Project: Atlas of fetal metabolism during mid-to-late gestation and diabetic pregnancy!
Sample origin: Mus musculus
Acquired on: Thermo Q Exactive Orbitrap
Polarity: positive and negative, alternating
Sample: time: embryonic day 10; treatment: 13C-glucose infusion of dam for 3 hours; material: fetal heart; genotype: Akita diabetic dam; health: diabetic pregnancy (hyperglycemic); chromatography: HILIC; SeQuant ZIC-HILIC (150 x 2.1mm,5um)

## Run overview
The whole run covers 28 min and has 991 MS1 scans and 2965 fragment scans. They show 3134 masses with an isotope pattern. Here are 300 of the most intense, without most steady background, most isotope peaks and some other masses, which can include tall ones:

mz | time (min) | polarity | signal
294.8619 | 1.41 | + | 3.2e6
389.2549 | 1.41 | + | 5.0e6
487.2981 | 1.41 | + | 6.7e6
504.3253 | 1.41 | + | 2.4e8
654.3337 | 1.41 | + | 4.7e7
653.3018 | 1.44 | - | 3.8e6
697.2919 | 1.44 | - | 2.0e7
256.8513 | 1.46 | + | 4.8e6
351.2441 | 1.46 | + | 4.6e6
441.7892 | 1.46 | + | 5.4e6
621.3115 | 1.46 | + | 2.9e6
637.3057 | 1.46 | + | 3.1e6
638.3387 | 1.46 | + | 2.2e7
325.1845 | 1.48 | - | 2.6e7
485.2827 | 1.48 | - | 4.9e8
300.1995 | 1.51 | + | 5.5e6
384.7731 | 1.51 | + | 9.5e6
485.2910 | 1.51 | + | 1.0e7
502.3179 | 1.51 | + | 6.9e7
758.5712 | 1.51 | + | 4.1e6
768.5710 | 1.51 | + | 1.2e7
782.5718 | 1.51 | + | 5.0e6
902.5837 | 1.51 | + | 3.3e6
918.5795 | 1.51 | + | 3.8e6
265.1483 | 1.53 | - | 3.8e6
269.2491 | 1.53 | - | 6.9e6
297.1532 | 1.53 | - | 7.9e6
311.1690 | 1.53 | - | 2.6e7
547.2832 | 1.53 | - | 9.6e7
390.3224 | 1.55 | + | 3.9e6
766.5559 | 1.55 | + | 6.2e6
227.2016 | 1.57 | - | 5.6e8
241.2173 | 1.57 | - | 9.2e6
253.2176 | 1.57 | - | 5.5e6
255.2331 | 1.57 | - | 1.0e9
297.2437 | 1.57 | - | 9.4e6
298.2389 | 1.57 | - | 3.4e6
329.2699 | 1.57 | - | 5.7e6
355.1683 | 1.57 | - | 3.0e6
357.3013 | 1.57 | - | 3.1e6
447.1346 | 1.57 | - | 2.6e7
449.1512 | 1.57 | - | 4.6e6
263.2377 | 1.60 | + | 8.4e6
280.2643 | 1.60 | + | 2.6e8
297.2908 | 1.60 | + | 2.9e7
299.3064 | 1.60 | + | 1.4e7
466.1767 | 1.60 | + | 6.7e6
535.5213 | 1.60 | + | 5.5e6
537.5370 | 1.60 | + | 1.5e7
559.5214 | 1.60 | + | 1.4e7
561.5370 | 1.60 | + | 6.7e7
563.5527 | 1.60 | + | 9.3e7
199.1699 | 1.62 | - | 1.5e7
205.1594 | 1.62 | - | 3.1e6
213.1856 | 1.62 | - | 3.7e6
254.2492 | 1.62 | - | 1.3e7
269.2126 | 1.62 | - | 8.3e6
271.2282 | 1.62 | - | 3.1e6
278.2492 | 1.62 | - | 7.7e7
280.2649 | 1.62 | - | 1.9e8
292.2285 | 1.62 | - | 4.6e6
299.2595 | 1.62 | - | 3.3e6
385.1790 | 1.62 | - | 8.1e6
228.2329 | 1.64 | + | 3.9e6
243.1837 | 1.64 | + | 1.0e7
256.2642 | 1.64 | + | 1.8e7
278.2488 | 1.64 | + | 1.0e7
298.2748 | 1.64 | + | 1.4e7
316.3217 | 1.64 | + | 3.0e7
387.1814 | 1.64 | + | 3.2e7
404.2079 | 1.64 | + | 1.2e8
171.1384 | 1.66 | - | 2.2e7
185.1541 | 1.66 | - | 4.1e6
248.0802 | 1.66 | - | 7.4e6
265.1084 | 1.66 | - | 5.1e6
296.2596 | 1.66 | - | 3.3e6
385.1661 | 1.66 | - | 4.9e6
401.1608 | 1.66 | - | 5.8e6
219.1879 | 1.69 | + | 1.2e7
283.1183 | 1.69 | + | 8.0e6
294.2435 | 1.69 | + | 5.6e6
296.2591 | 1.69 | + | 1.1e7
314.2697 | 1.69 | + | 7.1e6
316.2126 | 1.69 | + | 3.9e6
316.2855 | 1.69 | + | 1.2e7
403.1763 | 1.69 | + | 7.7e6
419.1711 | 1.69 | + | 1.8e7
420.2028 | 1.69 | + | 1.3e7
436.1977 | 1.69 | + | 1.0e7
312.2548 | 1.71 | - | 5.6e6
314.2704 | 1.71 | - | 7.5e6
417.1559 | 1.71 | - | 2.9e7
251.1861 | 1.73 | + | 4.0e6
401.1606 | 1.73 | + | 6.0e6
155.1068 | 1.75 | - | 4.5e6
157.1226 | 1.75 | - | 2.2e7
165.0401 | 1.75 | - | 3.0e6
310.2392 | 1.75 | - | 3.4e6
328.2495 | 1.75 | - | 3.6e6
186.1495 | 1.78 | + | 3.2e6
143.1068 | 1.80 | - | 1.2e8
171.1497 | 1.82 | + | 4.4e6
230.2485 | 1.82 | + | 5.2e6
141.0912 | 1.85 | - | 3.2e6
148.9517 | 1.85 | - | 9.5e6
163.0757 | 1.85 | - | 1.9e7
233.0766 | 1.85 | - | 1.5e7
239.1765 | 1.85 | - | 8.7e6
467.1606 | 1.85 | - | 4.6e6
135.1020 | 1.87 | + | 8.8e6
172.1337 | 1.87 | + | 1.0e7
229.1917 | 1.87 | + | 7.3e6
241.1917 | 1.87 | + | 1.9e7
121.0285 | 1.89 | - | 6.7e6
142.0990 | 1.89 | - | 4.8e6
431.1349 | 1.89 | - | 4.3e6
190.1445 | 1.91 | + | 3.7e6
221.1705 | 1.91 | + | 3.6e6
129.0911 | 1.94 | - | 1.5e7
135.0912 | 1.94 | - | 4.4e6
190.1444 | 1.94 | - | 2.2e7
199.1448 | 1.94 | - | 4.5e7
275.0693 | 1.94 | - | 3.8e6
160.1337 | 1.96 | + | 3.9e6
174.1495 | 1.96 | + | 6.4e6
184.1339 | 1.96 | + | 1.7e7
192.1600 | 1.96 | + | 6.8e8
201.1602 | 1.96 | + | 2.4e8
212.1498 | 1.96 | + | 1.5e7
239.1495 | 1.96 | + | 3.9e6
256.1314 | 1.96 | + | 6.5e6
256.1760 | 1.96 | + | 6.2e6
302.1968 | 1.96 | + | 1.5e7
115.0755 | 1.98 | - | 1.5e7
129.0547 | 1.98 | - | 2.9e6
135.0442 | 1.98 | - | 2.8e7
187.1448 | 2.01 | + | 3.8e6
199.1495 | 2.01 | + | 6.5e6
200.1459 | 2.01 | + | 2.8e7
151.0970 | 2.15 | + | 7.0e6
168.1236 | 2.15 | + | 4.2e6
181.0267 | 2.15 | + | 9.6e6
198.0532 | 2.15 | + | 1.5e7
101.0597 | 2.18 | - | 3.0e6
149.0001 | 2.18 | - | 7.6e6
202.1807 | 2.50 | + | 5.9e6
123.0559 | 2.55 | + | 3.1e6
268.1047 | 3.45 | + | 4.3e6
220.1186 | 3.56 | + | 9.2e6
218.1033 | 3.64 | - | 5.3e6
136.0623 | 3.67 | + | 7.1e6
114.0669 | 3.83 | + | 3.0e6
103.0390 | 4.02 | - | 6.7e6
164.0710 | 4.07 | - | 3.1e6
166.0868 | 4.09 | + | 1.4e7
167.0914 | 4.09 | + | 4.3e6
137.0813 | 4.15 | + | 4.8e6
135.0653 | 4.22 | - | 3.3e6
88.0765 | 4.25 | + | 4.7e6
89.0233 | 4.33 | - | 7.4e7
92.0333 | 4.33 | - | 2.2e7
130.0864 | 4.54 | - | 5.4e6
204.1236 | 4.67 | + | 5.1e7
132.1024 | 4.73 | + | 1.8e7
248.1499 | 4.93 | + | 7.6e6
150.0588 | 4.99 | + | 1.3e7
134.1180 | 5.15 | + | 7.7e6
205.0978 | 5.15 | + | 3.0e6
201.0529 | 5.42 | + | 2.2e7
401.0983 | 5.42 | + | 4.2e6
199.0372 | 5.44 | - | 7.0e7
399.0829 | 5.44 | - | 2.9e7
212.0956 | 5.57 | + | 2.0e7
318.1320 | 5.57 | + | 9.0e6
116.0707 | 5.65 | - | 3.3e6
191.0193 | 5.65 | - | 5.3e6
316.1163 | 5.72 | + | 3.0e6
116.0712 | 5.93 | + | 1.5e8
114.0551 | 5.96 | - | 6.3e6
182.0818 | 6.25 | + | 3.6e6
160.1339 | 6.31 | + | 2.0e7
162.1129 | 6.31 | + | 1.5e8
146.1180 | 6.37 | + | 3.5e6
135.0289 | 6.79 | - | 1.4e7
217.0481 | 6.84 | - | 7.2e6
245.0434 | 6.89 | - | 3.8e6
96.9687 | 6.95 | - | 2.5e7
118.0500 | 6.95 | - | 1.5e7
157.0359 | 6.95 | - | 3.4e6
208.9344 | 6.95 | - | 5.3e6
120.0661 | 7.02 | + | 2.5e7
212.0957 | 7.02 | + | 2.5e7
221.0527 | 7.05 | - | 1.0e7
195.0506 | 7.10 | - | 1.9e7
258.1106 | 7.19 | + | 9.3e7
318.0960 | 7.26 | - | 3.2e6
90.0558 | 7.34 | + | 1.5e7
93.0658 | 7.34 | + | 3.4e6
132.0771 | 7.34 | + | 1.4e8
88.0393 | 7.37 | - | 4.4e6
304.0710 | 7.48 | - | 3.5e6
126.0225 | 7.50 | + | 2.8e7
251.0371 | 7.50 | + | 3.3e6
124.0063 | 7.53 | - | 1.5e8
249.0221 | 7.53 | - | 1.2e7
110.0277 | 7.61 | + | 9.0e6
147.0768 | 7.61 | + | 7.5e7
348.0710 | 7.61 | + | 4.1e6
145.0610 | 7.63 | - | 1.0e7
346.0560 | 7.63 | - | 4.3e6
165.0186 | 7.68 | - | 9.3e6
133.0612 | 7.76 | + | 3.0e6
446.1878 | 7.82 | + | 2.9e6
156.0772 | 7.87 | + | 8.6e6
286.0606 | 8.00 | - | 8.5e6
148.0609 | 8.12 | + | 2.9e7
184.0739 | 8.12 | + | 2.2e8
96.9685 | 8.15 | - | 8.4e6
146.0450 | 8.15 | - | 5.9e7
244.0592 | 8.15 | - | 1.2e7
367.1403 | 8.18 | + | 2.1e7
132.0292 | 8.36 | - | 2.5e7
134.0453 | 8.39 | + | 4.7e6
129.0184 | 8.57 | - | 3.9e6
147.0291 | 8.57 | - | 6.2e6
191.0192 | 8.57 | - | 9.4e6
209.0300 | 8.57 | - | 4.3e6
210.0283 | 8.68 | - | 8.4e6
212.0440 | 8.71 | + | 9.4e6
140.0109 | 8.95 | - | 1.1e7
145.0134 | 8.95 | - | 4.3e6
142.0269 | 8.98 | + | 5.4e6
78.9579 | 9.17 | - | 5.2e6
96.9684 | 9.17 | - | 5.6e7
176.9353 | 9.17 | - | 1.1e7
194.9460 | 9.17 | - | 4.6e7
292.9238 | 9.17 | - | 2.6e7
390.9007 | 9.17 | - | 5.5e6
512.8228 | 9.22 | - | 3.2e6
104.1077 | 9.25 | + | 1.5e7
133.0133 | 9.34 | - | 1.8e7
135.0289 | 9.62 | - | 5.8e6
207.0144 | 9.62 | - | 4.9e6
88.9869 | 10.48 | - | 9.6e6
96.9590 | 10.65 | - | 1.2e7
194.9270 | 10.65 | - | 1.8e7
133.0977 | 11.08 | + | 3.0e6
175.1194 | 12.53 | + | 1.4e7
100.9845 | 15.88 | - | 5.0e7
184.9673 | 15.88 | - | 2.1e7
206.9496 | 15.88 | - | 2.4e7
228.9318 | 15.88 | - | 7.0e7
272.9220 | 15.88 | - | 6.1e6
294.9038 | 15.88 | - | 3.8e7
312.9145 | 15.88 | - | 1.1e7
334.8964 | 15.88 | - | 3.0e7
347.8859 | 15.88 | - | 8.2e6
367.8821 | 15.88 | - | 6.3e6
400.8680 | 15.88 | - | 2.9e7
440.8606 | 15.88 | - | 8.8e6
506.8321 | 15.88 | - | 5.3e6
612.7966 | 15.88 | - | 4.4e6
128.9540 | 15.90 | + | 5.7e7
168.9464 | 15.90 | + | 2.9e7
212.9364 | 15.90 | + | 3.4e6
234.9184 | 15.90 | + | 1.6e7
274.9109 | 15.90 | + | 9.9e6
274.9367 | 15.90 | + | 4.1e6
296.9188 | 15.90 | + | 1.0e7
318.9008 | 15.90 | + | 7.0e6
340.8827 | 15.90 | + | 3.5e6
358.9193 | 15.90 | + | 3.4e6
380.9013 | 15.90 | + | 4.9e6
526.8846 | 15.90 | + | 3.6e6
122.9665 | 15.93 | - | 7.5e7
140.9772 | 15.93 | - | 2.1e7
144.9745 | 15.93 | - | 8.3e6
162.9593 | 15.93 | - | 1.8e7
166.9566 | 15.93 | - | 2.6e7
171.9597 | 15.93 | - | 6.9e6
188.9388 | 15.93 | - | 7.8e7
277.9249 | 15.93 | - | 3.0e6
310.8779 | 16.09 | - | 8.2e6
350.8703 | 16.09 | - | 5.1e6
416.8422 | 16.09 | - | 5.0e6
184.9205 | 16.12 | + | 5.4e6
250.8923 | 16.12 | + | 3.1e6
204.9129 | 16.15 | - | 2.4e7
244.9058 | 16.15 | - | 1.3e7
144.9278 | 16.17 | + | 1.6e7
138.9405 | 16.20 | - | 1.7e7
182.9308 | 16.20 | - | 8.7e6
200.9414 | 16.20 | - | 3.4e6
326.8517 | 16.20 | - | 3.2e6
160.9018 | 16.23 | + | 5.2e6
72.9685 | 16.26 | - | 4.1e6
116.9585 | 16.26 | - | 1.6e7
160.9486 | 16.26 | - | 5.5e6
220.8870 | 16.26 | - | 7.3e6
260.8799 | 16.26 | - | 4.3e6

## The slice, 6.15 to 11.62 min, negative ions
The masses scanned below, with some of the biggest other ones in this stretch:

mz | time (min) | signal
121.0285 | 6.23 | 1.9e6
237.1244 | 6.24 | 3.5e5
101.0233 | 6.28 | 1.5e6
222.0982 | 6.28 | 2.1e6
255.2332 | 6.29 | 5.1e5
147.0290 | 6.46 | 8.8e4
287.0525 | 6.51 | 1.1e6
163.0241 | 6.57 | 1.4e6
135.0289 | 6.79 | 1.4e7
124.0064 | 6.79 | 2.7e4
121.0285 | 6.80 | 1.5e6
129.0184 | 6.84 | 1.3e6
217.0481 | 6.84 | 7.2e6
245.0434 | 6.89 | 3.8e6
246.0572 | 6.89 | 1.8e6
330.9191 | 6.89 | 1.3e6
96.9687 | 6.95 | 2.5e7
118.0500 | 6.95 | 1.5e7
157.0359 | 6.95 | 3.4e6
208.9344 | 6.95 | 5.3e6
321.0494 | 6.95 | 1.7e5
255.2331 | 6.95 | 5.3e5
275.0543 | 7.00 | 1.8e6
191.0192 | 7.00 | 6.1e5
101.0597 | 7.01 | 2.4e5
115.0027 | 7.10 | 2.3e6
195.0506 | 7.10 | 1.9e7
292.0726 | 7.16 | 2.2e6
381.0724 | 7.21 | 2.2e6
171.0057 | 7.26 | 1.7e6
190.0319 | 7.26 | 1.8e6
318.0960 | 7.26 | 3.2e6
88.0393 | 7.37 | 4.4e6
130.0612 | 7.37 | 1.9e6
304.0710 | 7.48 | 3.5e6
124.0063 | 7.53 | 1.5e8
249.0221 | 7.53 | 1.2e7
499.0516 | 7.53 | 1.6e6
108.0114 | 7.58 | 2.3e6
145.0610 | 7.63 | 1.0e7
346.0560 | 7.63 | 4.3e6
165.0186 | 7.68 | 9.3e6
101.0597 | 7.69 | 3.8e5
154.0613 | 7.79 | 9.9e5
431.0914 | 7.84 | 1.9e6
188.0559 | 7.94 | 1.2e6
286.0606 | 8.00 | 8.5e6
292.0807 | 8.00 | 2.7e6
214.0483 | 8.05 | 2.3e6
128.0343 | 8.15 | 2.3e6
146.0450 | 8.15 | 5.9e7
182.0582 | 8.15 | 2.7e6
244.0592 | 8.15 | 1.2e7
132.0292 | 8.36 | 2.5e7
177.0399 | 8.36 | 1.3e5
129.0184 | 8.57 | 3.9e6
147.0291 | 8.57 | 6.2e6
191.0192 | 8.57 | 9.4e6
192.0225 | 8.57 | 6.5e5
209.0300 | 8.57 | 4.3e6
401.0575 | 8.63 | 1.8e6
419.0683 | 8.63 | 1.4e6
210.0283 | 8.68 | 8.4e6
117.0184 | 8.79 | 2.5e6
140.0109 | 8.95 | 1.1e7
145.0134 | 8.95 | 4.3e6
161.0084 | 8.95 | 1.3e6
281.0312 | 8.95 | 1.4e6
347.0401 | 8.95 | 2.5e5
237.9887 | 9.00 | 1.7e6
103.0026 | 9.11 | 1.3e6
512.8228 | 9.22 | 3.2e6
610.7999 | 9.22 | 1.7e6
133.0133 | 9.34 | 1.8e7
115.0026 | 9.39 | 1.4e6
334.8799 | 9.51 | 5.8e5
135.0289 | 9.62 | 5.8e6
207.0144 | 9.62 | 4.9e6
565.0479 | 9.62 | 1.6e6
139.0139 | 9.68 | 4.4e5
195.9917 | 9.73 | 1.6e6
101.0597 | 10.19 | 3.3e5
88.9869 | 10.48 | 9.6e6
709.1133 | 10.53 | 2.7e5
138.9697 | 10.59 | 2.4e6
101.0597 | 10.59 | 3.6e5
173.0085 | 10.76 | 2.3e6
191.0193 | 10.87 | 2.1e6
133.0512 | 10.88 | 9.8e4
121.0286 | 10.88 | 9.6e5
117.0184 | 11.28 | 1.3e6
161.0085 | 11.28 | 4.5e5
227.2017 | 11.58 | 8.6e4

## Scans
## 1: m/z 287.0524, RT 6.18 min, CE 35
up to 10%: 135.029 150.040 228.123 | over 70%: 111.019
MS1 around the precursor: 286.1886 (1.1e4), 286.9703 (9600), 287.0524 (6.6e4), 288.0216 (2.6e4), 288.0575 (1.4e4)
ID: Tentative composition C10H11N2O8-. This scan alone may not settle the call.

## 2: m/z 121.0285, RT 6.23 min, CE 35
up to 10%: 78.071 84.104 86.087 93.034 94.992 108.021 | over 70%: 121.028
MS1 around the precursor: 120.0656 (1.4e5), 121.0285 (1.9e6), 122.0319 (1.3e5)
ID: Mass differences fit CO to 93.034. Low-mass fragments fit 108.021 C4H2N3O-.

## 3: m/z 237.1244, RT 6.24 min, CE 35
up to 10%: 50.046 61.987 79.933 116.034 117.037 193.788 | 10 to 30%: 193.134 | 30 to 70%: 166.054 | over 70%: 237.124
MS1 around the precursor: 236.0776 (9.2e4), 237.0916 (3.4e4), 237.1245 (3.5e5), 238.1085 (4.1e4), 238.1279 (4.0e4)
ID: Tentative composition C12H17N2O3-. This scan alone may not settle the call.

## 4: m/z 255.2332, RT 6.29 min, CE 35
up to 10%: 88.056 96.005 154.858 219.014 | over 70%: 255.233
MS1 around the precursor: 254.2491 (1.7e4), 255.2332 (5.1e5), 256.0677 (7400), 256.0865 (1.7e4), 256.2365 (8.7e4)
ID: Tentative composition C16H31O2-.

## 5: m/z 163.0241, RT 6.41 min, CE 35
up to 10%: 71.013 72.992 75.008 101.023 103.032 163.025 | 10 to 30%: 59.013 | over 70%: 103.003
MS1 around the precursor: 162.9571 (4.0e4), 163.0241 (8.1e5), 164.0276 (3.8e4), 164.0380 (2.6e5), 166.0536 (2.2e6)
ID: Ion formula C5H7O6-; adduct and structure open.

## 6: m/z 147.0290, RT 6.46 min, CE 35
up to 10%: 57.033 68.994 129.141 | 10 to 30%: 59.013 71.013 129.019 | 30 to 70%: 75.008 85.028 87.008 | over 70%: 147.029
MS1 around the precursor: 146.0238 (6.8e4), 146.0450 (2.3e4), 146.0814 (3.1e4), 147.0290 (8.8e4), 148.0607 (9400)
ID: Mass differences fit H2O to 129.019, C2H4O2 to 87.008.

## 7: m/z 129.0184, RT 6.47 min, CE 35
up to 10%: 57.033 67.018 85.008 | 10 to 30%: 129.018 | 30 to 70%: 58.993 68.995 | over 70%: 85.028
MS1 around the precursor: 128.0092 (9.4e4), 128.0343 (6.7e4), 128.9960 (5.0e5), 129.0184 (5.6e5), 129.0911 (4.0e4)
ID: Tentative composition C5H5O4-. The spectrum may be mixed.

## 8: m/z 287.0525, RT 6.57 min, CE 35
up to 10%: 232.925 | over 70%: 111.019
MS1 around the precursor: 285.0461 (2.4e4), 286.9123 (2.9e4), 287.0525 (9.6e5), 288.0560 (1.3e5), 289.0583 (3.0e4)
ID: Tentative composition C10H11N2O8-.
Possible structures for C10H12N2O8 [M-H]- (probability): 0.16 Orotidine, O=C(O)c1cc(=O)[nH]c(=O)n1C1OC(CO)C(O)C1O; 0.84 other

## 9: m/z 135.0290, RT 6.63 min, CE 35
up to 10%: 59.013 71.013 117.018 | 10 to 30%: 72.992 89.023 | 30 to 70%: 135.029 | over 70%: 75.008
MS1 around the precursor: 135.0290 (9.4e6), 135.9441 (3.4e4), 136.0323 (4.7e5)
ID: Mass differences fit CH2O2 to 89.023, C2H4O2 to 75.008.

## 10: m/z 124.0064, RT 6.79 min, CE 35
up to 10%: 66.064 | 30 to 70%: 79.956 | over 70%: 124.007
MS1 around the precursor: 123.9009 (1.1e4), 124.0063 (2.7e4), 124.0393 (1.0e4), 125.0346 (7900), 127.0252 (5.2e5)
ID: Reads as inorganic or metal-containing ion. This scan alone may not settle the call.

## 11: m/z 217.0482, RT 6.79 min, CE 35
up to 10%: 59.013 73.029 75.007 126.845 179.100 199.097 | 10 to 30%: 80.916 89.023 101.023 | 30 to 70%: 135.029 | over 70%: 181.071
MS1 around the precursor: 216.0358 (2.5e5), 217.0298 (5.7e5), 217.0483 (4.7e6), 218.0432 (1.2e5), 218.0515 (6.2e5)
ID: Tentatively Mannitol, OCC(O)C(O)C(O)C(O)CO or a related isomer (C6H14O6, [M+Cl]-).

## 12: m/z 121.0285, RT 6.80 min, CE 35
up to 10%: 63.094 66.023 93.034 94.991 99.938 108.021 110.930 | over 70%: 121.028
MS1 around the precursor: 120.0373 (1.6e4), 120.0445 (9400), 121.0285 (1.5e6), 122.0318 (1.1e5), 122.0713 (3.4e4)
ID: Mass differences fit CO to 93.034. Low-mass fragments fit 108.021 C4H2N3O-.

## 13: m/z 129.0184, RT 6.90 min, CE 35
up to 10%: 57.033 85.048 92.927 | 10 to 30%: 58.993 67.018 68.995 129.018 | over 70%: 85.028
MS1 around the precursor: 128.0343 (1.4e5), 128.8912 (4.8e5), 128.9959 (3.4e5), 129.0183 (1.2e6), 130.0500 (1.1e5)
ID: Tentative composition C5H5O4-.

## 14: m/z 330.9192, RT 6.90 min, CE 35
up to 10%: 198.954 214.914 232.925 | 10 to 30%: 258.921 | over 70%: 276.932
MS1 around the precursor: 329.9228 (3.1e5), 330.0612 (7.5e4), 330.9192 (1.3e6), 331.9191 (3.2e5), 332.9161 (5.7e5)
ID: Reads as inorganic or metal-containing ion.

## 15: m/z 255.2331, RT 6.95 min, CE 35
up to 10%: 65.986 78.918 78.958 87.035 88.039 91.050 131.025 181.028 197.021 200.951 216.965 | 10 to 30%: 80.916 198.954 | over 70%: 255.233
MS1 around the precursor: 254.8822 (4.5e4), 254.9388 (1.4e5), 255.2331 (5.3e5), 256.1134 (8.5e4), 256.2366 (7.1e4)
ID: C16H31O2-; most likely C16H32O2 as [M-H]-. No structure assigned.

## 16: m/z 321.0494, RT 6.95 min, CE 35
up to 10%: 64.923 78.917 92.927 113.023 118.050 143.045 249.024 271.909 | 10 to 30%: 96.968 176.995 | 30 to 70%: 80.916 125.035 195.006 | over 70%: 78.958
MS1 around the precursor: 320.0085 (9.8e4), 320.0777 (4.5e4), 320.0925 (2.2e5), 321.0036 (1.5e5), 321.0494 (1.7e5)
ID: Ion formula C10H14N2O8P-; adduct and structure open. The spectrum may be mixed.

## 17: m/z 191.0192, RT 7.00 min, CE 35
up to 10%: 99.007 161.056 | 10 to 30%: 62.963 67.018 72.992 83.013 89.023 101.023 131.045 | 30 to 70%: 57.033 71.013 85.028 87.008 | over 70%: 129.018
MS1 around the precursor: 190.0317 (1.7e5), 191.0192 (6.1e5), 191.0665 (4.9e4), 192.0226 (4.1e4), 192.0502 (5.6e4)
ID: Ion formula C6H7O7-; adduct and structure open.

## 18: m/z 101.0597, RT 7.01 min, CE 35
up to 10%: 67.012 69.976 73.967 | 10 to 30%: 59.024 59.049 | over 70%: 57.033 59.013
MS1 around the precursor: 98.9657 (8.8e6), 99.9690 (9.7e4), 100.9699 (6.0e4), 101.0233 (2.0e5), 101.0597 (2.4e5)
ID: Mass differences fit C3H6 to 59.013. The spectrum may be mixed.

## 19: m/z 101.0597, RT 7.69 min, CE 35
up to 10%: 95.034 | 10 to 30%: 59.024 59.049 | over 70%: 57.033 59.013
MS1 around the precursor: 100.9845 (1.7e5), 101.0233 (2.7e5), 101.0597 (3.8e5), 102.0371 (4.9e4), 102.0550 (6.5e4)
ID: Mass differences fit C3H6 to 59.013. The spectrum may be mixed.

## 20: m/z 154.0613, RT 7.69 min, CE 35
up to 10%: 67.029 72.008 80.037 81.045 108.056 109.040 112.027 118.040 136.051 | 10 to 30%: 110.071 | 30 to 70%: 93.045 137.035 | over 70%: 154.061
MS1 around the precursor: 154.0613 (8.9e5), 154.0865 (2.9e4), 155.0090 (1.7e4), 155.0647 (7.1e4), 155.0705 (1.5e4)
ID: Mass differences fit NH3 to 137.035, H2O to 136.051, CO2 to 110.071, CH2O2 to 108.056.

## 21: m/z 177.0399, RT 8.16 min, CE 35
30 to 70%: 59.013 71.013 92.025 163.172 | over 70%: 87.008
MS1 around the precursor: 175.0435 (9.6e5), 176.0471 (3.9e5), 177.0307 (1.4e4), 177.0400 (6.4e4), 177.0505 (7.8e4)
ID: Tentative composition C6H9O6-. This scan alone may not settle the call. The spectrum may be mixed.

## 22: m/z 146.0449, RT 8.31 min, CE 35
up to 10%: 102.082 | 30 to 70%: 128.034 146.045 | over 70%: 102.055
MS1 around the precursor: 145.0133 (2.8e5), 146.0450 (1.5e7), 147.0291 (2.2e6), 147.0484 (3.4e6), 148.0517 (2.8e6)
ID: Mass differences fit H2O to 128.034, CO2 to 102.055.

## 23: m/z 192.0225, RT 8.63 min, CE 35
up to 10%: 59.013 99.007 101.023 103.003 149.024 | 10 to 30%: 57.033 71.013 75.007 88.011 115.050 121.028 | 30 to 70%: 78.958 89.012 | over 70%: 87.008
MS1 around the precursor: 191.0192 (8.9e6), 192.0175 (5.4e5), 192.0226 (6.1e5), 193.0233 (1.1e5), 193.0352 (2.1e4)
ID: Tentative composition C6H7O7-. What was isolated is the M+1 isotope of that ion.

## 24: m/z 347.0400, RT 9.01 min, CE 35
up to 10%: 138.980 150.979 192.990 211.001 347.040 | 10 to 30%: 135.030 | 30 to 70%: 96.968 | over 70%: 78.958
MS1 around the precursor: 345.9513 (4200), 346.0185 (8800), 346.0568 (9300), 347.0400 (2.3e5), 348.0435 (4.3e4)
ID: Tentative composition C10H12N4O8P-. This scan alone may not settle the call.

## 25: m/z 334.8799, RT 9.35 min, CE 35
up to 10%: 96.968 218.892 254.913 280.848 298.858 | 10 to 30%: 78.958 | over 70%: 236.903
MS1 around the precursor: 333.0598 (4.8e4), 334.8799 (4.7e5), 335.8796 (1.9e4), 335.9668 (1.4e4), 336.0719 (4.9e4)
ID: Reads as inorganic or metal-containing ion.

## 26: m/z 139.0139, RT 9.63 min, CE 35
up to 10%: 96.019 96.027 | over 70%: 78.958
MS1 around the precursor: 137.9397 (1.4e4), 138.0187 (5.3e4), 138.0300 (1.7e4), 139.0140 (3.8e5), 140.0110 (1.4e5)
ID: Reads as inorganic or metal-containing ion.

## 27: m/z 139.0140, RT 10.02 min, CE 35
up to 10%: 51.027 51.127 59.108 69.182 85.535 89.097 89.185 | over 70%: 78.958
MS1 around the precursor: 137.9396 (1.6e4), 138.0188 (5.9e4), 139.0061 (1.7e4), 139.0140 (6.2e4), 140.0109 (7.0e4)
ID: Reads as inorganic or metal-containing ion. This scan alone may not settle the call. The spectrum may be mixed.

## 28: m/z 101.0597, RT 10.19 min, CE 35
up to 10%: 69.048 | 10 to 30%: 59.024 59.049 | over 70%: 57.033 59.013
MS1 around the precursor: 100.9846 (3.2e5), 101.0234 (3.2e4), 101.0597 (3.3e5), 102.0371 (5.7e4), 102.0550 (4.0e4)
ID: Mass differences fit C3H6 to 59.013. The spectrum may be mixed.

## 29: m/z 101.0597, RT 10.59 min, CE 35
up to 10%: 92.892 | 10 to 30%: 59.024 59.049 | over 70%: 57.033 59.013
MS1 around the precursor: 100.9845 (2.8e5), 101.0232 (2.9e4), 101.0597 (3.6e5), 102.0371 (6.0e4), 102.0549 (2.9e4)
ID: Mass differences fit C2H2O to 59.049, C3H6 to 59.013.

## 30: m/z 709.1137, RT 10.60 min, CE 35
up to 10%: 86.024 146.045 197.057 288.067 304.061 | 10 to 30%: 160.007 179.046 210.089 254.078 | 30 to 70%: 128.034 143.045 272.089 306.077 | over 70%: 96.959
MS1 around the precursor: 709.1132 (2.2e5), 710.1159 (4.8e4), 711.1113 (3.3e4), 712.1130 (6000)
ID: Unassigned.

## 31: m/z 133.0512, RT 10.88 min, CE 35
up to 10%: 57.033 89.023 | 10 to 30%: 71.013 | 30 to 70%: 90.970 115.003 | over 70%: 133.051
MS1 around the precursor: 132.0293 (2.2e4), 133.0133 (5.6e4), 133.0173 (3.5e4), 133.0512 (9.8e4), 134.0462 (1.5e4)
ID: Tentative composition C5H9O4-. This scan alone may not settle the call. The spectrum may be mixed.

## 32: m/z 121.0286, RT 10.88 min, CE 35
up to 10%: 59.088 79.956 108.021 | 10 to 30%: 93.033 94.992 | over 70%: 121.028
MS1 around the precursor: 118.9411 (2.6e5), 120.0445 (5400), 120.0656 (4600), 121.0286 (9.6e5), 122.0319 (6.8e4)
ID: Mass differences fit CO to 93.033. Low-mass fragments fit 108.021 C4H2N3O-.

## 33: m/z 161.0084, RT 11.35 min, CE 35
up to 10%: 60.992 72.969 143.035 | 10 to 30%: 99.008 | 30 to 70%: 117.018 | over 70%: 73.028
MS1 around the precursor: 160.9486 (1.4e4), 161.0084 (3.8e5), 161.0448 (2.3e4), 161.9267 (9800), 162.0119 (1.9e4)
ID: Ion formula C5H5O6-; adduct and structure open.

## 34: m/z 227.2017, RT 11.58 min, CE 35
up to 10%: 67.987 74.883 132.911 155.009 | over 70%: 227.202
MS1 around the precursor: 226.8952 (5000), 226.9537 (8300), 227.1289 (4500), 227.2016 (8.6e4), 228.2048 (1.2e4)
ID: Tentative composition C14H27O2-.

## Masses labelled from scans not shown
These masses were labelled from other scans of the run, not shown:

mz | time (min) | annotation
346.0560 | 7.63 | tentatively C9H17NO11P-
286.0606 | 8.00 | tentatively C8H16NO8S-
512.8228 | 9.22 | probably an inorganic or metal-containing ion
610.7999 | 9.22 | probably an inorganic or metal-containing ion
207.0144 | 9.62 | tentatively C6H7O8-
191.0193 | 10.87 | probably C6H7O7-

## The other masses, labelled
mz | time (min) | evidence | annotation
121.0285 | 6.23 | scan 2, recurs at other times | unassigned (perhaps background, or a peak's tail)
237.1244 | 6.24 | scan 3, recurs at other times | tentatively C12H17N2O3- (perhaps background, or a peak's tail)
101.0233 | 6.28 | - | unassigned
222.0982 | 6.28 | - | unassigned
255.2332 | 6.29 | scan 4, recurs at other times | tentatively C16H31O2- (perhaps background, or a peak's tail)
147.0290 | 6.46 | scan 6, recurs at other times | unassigned (perhaps background, or a peak's tail)
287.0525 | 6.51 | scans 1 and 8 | tentatively C10H11N2O8-
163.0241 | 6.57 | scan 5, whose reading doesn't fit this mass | unassigned
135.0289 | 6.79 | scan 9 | unassigned
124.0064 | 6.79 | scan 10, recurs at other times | probably an inorganic or metal-containing ion (perhaps background, or a peak's tail)
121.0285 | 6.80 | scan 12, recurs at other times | unassigned (perhaps background, or a peak's tail)
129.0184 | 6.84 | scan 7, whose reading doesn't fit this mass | unassigned
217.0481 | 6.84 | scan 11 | tentatively Mannitol or an isomer, C6H14O6 [M+Cl]-
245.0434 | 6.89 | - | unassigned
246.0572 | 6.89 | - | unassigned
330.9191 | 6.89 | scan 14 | probably an inorganic or metal-containing ion
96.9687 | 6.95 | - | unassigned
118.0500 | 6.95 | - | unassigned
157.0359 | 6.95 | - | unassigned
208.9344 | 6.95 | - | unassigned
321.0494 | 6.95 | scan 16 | probably C10H14N2O8P- (the spectrum may be mixed)
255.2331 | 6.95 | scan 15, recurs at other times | probably C16H32O2 [M-H]- (perhaps background, or a peak's tail)
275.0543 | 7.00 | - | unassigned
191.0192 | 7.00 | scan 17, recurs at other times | probably C6H7O7- (perhaps background, or a peak's tail)
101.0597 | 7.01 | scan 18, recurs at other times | unassigned (perhaps background, or a peak's tail)
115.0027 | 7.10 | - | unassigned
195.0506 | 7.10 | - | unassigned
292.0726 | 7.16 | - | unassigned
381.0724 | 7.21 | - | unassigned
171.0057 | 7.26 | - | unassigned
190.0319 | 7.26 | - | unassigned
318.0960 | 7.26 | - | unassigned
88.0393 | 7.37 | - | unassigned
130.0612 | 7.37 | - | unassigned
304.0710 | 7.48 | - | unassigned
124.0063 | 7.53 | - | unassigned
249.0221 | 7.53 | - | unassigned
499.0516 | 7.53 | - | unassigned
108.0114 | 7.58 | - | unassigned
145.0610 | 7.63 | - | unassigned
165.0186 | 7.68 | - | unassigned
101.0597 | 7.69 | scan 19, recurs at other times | unassigned (perhaps background, or a peak's tail)
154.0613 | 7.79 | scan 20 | unassigned
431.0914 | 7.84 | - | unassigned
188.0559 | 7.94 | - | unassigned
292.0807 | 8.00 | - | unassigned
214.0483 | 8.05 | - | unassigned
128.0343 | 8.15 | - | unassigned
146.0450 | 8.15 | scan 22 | unassigned
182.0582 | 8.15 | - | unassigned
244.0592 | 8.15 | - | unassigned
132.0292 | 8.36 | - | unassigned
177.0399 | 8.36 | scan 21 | tentatively C6H9O6- (the spectrum may be mixed)
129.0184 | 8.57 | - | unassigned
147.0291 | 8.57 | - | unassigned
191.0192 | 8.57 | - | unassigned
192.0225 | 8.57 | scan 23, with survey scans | probably an isotope peak of 191.0192
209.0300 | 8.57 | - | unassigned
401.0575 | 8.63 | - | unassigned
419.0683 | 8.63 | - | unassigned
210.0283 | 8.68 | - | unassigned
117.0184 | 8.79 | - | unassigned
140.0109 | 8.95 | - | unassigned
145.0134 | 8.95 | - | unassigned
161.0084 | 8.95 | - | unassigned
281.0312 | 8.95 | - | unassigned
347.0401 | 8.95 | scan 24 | tentatively C10H12N4O8P-
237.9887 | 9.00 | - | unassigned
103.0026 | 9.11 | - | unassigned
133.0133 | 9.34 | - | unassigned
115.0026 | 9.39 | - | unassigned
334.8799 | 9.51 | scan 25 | probably an inorganic or metal-containing ion
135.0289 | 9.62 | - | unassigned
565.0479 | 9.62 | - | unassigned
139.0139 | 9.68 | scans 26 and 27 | probably an inorganic or metal-containing ion
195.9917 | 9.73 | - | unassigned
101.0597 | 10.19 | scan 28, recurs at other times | unassigned (perhaps background, or a peak's tail)
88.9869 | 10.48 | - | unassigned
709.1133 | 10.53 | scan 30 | unassigned
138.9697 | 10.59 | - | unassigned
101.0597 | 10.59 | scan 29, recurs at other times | unassigned (perhaps background, or a peak's tail)
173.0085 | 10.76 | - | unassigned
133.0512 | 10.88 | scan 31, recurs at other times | tentatively C5H9O4- (the spectrum may be mixed) (perhaps background, or a peak's tail)
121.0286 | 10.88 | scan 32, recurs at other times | unassigned (perhaps background, or a peak's tail)
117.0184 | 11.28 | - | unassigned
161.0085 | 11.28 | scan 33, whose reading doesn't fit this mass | unassigned
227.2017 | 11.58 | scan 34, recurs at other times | tentatively C14H27O2- (perhaps background, or a peak's tail)